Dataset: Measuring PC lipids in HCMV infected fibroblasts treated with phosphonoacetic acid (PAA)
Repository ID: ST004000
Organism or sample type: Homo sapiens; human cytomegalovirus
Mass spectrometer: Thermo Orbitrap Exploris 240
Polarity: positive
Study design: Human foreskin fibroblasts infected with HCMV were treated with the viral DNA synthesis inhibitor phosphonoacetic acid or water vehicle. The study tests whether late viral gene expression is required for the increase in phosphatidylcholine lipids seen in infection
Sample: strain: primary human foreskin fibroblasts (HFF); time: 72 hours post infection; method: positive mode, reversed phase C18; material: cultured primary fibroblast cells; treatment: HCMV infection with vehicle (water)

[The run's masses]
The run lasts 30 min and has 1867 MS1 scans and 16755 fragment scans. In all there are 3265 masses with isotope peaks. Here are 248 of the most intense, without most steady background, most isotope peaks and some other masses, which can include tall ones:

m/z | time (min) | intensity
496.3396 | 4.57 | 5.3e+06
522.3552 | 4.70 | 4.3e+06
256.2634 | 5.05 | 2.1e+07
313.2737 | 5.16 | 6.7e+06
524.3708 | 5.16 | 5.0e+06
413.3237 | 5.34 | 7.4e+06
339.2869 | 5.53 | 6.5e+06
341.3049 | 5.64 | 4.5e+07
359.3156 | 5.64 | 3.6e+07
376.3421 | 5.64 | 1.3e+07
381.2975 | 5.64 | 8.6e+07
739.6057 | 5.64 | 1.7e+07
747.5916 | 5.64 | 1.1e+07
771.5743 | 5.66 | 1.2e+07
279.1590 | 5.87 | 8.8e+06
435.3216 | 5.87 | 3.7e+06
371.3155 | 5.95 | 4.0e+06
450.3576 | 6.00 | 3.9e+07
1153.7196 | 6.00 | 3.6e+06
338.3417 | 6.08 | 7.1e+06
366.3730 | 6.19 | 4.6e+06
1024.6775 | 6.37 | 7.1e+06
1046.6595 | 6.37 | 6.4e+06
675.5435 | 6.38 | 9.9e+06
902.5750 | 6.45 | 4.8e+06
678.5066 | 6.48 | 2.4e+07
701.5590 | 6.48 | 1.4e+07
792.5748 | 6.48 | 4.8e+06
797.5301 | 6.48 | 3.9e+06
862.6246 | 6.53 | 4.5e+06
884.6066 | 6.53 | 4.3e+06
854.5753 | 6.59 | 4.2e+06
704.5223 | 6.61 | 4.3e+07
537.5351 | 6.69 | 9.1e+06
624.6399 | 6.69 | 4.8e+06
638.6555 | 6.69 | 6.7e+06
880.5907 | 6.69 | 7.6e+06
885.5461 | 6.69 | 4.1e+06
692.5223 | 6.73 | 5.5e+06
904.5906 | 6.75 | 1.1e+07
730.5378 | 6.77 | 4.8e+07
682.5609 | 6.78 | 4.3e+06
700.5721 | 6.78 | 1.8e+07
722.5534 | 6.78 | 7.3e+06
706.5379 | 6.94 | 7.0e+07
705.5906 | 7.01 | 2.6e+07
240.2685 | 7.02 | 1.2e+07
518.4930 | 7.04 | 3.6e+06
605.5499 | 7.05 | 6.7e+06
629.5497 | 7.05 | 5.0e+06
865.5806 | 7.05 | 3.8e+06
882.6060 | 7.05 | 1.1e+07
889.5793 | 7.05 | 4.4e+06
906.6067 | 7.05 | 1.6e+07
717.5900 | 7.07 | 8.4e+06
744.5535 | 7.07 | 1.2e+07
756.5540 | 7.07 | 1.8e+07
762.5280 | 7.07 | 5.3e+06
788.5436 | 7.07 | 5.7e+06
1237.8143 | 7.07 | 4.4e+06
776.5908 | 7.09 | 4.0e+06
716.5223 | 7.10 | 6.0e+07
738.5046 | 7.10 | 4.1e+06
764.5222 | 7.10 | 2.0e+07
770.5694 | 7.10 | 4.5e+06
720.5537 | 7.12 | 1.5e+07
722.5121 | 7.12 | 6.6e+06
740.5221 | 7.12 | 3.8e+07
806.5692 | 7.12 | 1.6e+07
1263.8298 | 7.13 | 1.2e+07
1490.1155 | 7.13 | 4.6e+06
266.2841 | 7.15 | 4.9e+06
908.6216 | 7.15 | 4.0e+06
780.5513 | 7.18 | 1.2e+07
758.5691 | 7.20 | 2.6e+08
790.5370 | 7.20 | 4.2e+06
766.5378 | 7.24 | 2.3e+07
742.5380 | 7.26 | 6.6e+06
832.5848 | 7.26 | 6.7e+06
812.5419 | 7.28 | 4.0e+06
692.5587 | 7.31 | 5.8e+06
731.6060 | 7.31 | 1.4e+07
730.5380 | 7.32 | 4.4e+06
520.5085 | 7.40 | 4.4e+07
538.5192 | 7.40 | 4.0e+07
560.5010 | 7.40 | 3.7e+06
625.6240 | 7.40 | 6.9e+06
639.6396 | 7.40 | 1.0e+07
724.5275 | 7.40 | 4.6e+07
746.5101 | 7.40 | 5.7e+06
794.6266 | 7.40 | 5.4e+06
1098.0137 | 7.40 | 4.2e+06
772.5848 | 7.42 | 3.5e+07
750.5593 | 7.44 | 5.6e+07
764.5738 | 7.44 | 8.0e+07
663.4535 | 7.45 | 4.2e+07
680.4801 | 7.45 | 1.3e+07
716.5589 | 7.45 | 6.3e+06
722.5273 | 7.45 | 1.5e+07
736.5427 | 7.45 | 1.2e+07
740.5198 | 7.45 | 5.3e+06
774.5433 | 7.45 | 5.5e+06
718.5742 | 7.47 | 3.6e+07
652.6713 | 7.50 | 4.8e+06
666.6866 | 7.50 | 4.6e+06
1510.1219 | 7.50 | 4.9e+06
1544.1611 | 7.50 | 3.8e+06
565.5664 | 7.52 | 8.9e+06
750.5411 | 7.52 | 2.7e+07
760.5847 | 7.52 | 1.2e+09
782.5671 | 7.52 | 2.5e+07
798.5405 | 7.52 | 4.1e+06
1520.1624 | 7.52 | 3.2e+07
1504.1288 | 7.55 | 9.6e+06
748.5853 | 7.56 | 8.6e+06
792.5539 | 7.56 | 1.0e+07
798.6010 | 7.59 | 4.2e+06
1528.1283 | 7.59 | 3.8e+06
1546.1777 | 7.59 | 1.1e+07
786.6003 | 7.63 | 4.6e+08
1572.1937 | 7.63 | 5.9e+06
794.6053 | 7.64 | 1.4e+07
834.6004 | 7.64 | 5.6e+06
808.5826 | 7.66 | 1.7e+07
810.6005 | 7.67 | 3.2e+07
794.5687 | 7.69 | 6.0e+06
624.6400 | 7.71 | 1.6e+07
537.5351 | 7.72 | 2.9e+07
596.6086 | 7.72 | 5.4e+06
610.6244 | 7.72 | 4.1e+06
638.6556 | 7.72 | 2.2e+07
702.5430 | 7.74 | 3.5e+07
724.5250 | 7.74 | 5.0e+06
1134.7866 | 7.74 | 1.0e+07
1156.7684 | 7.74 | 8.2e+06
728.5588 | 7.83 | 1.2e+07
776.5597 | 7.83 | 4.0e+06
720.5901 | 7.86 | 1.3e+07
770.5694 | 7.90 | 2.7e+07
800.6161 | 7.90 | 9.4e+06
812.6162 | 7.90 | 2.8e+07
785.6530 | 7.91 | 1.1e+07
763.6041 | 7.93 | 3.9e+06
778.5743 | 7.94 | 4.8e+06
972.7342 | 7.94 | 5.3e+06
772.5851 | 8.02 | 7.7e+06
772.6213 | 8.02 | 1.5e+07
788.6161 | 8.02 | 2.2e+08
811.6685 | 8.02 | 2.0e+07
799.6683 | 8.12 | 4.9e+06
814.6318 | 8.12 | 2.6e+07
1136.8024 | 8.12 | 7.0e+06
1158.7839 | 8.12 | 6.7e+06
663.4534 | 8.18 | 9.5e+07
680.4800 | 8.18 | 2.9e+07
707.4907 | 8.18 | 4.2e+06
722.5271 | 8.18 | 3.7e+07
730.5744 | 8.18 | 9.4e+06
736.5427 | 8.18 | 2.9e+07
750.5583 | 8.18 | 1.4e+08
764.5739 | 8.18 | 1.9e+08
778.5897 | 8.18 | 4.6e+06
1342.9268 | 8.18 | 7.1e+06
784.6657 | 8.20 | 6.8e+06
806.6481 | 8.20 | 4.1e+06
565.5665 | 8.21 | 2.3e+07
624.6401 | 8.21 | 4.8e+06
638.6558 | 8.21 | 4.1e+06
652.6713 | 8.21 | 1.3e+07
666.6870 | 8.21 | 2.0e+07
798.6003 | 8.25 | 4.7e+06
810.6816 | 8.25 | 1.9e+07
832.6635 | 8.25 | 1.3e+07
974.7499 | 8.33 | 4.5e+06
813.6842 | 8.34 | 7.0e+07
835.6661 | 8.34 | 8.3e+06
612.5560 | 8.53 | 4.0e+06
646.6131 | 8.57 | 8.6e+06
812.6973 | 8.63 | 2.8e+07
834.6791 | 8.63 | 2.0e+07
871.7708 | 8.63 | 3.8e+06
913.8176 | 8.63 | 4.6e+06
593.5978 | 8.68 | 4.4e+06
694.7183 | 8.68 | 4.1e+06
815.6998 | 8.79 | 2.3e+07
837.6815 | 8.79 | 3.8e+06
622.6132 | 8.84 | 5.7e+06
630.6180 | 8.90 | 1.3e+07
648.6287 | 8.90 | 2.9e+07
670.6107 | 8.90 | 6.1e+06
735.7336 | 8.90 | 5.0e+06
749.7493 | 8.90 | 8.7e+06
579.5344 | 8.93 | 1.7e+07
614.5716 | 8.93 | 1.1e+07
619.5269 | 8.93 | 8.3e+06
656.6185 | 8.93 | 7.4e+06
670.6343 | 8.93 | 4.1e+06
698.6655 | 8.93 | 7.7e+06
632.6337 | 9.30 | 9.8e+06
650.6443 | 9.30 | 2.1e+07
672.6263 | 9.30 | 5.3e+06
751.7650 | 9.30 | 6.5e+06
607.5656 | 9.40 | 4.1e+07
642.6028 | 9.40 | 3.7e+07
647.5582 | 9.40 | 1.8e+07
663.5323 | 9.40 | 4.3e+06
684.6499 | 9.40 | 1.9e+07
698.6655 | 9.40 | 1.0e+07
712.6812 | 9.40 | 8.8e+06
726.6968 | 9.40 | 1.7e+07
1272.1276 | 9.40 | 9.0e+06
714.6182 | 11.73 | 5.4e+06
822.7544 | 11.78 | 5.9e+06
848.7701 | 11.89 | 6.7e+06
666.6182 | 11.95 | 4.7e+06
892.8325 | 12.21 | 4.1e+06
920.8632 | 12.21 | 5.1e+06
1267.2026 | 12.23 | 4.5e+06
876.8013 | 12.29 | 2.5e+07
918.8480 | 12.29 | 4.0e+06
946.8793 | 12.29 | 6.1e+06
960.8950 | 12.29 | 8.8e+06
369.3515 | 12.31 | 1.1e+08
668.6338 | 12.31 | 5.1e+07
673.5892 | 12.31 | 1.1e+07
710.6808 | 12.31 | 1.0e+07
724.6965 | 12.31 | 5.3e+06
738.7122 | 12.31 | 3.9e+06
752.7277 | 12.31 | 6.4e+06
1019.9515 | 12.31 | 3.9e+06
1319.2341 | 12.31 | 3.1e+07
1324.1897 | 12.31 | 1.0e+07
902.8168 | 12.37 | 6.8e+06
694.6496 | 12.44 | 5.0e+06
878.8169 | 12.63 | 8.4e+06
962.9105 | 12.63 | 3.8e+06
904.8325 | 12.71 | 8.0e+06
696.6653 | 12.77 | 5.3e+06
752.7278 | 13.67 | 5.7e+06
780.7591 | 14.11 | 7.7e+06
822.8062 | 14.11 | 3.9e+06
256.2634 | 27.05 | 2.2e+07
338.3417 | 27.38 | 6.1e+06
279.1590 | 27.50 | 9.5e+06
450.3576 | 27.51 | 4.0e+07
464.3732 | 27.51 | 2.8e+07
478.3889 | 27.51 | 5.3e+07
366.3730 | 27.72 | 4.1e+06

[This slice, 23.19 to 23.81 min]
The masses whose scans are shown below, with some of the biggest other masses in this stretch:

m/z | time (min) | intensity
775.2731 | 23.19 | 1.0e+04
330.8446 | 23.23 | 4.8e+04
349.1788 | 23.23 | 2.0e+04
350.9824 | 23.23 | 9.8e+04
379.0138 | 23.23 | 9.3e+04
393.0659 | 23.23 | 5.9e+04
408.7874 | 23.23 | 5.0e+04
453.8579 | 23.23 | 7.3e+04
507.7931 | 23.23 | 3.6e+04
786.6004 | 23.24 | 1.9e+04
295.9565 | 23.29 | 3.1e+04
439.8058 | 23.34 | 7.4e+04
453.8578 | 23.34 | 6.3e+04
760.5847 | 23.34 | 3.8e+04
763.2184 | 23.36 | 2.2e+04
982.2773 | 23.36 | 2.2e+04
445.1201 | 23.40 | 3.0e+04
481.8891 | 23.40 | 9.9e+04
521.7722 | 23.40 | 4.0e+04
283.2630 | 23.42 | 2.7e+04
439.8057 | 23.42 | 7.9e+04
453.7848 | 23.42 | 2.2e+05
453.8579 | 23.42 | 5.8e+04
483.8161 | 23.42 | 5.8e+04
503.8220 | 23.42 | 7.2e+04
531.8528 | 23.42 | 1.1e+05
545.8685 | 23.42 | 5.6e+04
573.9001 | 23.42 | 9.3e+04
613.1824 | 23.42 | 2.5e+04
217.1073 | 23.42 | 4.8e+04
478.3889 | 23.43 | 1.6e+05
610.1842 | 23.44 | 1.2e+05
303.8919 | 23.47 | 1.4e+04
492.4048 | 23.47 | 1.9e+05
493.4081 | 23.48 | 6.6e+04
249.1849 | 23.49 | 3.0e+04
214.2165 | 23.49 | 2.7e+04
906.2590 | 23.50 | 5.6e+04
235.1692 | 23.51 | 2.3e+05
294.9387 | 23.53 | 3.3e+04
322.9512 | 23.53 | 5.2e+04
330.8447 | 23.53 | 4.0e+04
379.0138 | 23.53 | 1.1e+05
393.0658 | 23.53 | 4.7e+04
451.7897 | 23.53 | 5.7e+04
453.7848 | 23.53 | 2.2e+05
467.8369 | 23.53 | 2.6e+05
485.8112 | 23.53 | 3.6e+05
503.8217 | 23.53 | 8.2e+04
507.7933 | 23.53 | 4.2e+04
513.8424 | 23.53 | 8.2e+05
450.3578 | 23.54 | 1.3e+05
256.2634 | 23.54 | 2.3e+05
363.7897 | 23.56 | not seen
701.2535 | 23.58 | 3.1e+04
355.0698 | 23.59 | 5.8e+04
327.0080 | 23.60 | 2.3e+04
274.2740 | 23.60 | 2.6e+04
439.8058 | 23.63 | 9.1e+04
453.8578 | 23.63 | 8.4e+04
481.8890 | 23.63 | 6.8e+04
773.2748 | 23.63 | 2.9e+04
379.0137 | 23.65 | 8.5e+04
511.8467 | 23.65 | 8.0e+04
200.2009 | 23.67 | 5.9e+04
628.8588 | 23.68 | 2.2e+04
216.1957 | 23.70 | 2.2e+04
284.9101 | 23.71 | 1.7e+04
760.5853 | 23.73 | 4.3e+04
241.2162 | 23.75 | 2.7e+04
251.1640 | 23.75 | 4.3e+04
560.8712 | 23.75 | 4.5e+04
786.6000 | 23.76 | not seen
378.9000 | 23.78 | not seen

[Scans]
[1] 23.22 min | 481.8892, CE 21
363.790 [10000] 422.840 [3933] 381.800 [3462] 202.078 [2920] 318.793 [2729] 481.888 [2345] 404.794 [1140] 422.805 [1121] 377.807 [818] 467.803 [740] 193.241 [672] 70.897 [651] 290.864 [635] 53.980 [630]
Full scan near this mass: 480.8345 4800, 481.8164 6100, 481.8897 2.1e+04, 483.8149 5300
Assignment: Likely inorganic or metal-containing ion.

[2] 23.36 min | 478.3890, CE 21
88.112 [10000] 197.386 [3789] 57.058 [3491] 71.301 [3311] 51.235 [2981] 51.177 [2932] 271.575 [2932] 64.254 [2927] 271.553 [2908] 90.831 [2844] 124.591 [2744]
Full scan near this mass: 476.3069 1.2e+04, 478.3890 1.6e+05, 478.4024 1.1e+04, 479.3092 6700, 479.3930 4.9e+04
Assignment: Ion formula probably C29H52NO4+. A better scan would help confirm this. Much of the strong signal is not assigned to this ion.

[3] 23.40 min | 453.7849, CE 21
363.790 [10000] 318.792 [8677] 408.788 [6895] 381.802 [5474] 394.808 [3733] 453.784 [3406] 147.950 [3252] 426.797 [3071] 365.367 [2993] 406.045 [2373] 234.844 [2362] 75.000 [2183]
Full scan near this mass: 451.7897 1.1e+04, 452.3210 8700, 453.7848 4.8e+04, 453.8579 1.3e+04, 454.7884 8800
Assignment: Likely inorganic or metal-containing ion.

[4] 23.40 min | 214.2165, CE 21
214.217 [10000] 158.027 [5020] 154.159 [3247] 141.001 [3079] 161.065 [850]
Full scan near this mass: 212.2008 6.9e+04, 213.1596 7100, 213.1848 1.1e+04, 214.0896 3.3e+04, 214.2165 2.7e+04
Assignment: Ion formula probably C13H28NO+. The spectrum may be mixed.

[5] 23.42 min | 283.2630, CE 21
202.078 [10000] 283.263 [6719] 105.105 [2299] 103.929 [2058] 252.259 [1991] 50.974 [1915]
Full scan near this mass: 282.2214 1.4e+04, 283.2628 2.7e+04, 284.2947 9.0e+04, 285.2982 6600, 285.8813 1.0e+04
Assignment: Ion formula probably C18H35O2+. Much of the strong signal is not assigned to this ion.

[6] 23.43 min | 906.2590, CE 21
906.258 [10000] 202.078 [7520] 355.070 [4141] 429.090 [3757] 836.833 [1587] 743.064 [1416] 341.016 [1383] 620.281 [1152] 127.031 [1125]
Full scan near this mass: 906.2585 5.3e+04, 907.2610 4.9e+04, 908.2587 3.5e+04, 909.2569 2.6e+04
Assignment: Likely siloxane background ion. A better scan would help confirm this.

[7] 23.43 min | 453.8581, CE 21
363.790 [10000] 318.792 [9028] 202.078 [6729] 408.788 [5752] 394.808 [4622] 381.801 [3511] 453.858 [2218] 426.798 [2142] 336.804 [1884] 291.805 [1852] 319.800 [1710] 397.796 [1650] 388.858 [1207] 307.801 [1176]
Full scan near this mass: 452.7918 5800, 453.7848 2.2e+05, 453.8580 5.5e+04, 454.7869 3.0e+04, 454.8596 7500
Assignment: Likely inorganic or metal-containing ion. The spectrum may be mixed.

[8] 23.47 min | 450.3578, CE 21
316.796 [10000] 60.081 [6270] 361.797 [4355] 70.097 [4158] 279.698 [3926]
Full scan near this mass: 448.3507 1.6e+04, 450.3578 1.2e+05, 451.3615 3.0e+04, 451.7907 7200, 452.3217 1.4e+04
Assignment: Ion formula probably C27H48NO4+. A better scan would help confirm this. Much of the strong signal is not assigned to this ion.

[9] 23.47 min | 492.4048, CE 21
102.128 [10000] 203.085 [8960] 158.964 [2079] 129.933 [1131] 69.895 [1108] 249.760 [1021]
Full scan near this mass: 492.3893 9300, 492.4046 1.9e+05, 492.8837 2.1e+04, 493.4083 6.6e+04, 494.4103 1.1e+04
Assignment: [M+H]+ of C30H53NO4; probably CCCCCCNC(=O)CCC(C)C1CCC2C3C(O)CC4CC(O)CCC4(C)C3CC(O)C12C or a near isomer.

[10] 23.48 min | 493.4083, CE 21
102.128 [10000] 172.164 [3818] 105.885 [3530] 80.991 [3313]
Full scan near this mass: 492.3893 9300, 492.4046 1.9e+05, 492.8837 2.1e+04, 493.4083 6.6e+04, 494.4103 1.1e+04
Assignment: Ion formula probably C30H54NO4+. The selected precursor is its M+1 isotope peak.

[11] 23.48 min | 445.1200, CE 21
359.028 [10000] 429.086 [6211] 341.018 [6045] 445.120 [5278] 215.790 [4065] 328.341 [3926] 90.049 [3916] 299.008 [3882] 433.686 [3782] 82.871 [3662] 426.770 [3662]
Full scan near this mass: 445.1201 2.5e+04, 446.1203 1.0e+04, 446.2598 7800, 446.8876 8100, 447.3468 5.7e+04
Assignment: Likely siloxane background ion. A better scan would help confirm this.

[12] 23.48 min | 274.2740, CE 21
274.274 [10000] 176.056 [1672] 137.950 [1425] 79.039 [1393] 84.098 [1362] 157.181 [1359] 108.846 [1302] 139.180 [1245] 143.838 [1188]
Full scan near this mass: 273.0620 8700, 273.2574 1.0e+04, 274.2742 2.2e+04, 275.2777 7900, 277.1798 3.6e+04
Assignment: Ion formula probably C16H36NO2+.

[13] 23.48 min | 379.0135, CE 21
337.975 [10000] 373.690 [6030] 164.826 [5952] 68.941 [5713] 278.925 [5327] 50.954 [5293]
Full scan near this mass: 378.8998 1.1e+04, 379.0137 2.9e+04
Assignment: Likely inorganic or metal-containing ion.

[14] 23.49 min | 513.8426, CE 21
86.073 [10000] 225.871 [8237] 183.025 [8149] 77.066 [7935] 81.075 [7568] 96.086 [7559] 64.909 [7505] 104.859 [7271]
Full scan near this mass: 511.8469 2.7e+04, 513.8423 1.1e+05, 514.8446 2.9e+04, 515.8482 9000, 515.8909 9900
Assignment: Likely inorganic or metal-containing ion. A better scan would help confirm this.

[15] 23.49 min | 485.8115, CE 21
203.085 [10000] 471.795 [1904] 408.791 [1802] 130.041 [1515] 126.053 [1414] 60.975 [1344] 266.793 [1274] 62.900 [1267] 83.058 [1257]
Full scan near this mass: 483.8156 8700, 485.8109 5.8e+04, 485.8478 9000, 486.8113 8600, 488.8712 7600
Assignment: Likely inorganic or metal-containing ion. A better scan would help confirm this.

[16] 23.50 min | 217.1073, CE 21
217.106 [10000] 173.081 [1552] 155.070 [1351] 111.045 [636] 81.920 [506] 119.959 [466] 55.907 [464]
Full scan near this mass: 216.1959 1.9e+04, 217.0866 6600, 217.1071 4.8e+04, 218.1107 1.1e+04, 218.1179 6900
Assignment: Ion formula probably C10H17O5+. The call may need more than this one scan.
Ranked candidates: bis(2-hydroxyethyl) hexanedioate, O=C(CCCCC(=O)OCCO)OCCO as [M+H-H2O]+: 0.10; Lactone G (AA-DEG), O=C1CCCCC(=O)OCCOCCO1 as [M+H]+: 0.10; 6-[2-(2-hydroxyethoxy)ethoxy]-6-oxohexanoic acid, O=C(O)CCCCC(=O)OCCOCCO as [M+H-H2O]+: 0.07; none of these: 0.73
Peak formulas, by exact mass: 111.045 C6H7O2+; 155.070 C8H11O3+ loss of C2H6O2; 173.081 C8H13O4+ loss of C2H4O; 217.106 C10H17O5+ precursor

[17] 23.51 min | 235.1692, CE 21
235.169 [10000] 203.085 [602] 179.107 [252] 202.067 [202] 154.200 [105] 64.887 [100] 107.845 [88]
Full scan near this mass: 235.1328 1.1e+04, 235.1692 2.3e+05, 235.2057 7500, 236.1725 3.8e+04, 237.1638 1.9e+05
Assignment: Ion formula probably C15H23O2+.

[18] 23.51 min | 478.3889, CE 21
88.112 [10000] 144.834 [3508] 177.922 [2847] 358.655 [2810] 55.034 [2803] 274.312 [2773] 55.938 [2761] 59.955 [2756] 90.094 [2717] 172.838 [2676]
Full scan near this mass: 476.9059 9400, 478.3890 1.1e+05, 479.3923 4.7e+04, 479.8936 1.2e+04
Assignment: Ion formula probably C29H52NO4+. Much of the strong signal is not assigned to this ion.

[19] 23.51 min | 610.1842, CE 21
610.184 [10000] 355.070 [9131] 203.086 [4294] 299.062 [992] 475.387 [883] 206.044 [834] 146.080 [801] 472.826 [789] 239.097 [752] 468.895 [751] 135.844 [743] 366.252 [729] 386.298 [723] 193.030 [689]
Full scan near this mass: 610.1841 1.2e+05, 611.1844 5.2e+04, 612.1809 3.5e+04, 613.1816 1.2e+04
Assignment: Likely siloxane background ion. A better scan would help confirm this.

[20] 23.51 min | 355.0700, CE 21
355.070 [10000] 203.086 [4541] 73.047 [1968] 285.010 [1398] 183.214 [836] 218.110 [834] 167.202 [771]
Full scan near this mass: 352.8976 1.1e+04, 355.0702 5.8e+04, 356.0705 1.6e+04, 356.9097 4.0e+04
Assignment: Likely siloxane background ion.

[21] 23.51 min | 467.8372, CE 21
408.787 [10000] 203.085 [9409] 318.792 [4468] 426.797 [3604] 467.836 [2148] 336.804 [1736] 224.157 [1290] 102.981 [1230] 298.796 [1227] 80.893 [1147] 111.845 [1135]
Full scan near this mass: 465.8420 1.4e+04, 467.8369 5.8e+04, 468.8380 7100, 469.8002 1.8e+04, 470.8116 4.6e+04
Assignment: Likely inorganic or metal-containing ion.

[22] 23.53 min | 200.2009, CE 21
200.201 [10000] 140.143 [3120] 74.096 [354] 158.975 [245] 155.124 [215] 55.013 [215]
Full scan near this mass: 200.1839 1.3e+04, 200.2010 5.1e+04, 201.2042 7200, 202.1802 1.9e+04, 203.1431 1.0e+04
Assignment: Ion C12H26NO+, likely [M+H]+ of C12H25NO; structure open.
Peak formulas, by exact mass: 74.096 C4H12N+; 140.143 C9H18N+ loss of C3H8O; 200.201 C12H26NO+ precursor

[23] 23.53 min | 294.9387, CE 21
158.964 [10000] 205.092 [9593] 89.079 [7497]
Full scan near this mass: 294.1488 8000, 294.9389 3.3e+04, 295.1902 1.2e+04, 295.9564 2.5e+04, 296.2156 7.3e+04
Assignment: Likely salt cluster ion. A better scan would help confirm this.

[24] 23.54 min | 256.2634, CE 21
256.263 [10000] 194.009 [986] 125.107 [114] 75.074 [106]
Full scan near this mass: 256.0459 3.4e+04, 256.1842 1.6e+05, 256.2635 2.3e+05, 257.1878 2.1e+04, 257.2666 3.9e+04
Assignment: Ion formula probably C16H34NO+.

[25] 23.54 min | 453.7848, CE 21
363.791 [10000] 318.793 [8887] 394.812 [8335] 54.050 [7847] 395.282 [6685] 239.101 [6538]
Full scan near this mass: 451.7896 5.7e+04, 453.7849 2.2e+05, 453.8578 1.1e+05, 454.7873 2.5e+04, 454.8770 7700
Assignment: Likely inorganic or metal-containing ion. A better scan would help confirm this.

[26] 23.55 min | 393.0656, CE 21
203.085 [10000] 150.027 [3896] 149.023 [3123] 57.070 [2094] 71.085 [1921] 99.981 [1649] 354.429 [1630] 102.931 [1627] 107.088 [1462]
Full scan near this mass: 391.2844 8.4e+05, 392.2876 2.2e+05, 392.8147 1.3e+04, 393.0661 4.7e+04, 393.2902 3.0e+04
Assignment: Formula: undetermined. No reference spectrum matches.

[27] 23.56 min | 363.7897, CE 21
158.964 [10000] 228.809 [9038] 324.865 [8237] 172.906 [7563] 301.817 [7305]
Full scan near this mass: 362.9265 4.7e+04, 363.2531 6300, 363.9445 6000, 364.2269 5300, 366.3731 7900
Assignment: Likely inorganic or metal-containing ion.

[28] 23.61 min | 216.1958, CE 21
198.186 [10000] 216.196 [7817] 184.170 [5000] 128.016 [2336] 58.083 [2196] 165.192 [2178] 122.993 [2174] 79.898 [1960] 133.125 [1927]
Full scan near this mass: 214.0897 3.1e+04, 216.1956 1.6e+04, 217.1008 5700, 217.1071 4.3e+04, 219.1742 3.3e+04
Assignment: Composition C12H26NO2+; not identified further.
Peak formulas, by exact mass: 184.170 C11H22NO+ loss of CH4O; 198.186 C12H24NO+ loss of H2O; 216.196 C12H26NO2+ precursor

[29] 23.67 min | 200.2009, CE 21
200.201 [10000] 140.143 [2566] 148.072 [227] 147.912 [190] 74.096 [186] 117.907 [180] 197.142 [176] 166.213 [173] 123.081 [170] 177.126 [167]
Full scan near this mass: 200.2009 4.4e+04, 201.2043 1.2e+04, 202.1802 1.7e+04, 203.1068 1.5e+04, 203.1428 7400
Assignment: Composition C12H26NO+; not identified further.
Peak formulas, by exact mass: 74.096 C4H12N+; 140.143 C9H18N+ loss of C3H8O; 200.201 C12H26NO+ precursor

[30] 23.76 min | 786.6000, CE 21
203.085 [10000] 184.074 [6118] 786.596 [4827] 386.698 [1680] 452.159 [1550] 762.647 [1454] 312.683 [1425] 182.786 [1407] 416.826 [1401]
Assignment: Lipid: PC 36:2 (C44H84NO8P, [M+H]+).
Peak formulas, by exact mass: 184.074 C5H15NO4P+; 203.085 C16H11+; 786.596 C44H85NO8P+ precursor

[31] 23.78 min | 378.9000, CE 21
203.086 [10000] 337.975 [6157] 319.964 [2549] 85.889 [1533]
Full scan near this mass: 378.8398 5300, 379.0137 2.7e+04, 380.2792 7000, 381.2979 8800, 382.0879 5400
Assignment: Likely inorganic or metal-containing ion.

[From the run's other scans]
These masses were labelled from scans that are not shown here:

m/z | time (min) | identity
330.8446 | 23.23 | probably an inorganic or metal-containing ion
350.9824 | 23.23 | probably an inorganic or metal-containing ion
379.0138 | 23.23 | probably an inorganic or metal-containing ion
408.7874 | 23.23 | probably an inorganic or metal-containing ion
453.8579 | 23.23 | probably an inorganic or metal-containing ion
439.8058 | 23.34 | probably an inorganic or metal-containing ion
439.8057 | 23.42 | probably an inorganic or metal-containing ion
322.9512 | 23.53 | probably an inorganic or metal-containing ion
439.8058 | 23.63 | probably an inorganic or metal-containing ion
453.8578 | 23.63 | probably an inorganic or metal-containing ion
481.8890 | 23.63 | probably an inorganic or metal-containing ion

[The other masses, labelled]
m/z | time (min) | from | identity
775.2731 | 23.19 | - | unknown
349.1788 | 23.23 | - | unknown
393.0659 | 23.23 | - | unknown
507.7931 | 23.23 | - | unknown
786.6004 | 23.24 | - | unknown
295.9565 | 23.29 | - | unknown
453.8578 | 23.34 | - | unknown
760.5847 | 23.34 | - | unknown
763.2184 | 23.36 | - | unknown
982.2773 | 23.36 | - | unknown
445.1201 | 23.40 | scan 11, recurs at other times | probably a siloxane background ion (perhaps background, or a peak's tail)
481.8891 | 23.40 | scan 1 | probably an inorganic or metal-containing ion
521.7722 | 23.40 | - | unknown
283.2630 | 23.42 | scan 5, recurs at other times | tentatively C18H35O2+ (the spectrum may be mixed) (perhaps background, or a peak's tail)
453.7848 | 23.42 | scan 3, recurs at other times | probably an inorganic or metal-containing ion (perhaps background, or a peak's tail)
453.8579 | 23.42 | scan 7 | probably an inorganic or metal-containing ion
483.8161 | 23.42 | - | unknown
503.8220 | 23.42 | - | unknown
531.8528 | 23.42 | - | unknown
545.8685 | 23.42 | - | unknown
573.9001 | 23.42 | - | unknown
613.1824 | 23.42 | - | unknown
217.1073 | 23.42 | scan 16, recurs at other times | tentatively C10H17O5+ (perhaps background, or a peak's tail)
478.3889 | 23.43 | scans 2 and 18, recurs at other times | tentatively C29H52NO4+ (the spectrum may be mixed) (perhaps background, or a peak's tail)
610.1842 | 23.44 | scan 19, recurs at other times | probably a siloxane background ion (perhaps background, or a peak's tail)
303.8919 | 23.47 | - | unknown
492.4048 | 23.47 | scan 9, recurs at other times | likely CCCCCCNC(=O)CCC(C)C1CCC2C3C(O)CC4CC(O)CCC4(C)C3CC(O)C12C or an isomer, C30H53NO4 [M+H]+ (perhaps background, or a peak's tail)
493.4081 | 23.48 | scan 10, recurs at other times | perhaps an isotope peak of C30H54NO4+ (perhaps background, or a peak's tail)
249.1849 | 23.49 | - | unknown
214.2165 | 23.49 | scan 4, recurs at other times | tentatively C13H28NO+ (the spectrum may be mixed) (perhaps background, or a peak's tail)
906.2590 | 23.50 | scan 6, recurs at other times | probably a siloxane background ion (perhaps background, or a peak's tail)
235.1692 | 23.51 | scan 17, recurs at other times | tentatively C15H23O2+ (perhaps background, or a peak's tail)
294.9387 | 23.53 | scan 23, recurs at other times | probably a salt cluster ion (perhaps background, or a peak's tail)
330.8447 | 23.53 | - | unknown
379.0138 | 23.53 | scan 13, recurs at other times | probably an inorganic or metal-containing ion (perhaps background, or a peak's tail)
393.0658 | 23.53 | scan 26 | unknown
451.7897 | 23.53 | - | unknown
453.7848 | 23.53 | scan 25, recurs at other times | probably an inorganic or metal-containing ion (perhaps background, or a peak's tail)
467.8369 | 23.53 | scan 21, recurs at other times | probably an inorganic or metal-containing ion (perhaps background, or a peak's tail)
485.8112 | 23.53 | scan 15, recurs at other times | probably an inorganic or metal-containing ion (perhaps background, or a peak's tail)
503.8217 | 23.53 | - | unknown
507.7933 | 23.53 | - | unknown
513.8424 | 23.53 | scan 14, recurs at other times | probably an inorganic or metal-containing ion (perhaps background, or a peak's tail)
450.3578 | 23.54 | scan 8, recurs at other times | tentatively C27H48NO4+ (the spectrum may be mixed) (perhaps background, or a peak's tail)
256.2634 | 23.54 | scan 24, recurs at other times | tentatively C16H34NO+ (perhaps background, or a peak's tail)
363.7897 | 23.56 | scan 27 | probably an inorganic or metal-containing ion (not in the survey scan, so doubtful)
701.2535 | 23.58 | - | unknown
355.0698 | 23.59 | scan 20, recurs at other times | probably a siloxane background ion (perhaps background, or a peak's tail)
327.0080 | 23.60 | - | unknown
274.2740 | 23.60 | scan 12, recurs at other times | tentatively C16H36NO2+ (perhaps background, or a peak's tail)
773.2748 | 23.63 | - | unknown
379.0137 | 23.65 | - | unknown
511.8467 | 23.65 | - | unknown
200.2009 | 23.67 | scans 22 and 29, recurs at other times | probably C12H25NO [M+H]+ (perhaps background, or a peak's tail)
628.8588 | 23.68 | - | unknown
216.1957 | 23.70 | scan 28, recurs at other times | C12H26NO2+ (perhaps background, or a peak's tail)
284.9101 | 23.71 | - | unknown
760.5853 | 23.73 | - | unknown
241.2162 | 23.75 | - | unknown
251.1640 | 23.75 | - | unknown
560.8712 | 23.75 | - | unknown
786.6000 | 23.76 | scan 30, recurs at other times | PC 36:2, C44H84NO8P [M+H]+ (not in the survey scan, so doubtful) (perhaps background, or a peak's tail)
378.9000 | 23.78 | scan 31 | probably an inorganic or metal-containing ion (not in the survey scan, so doubtful)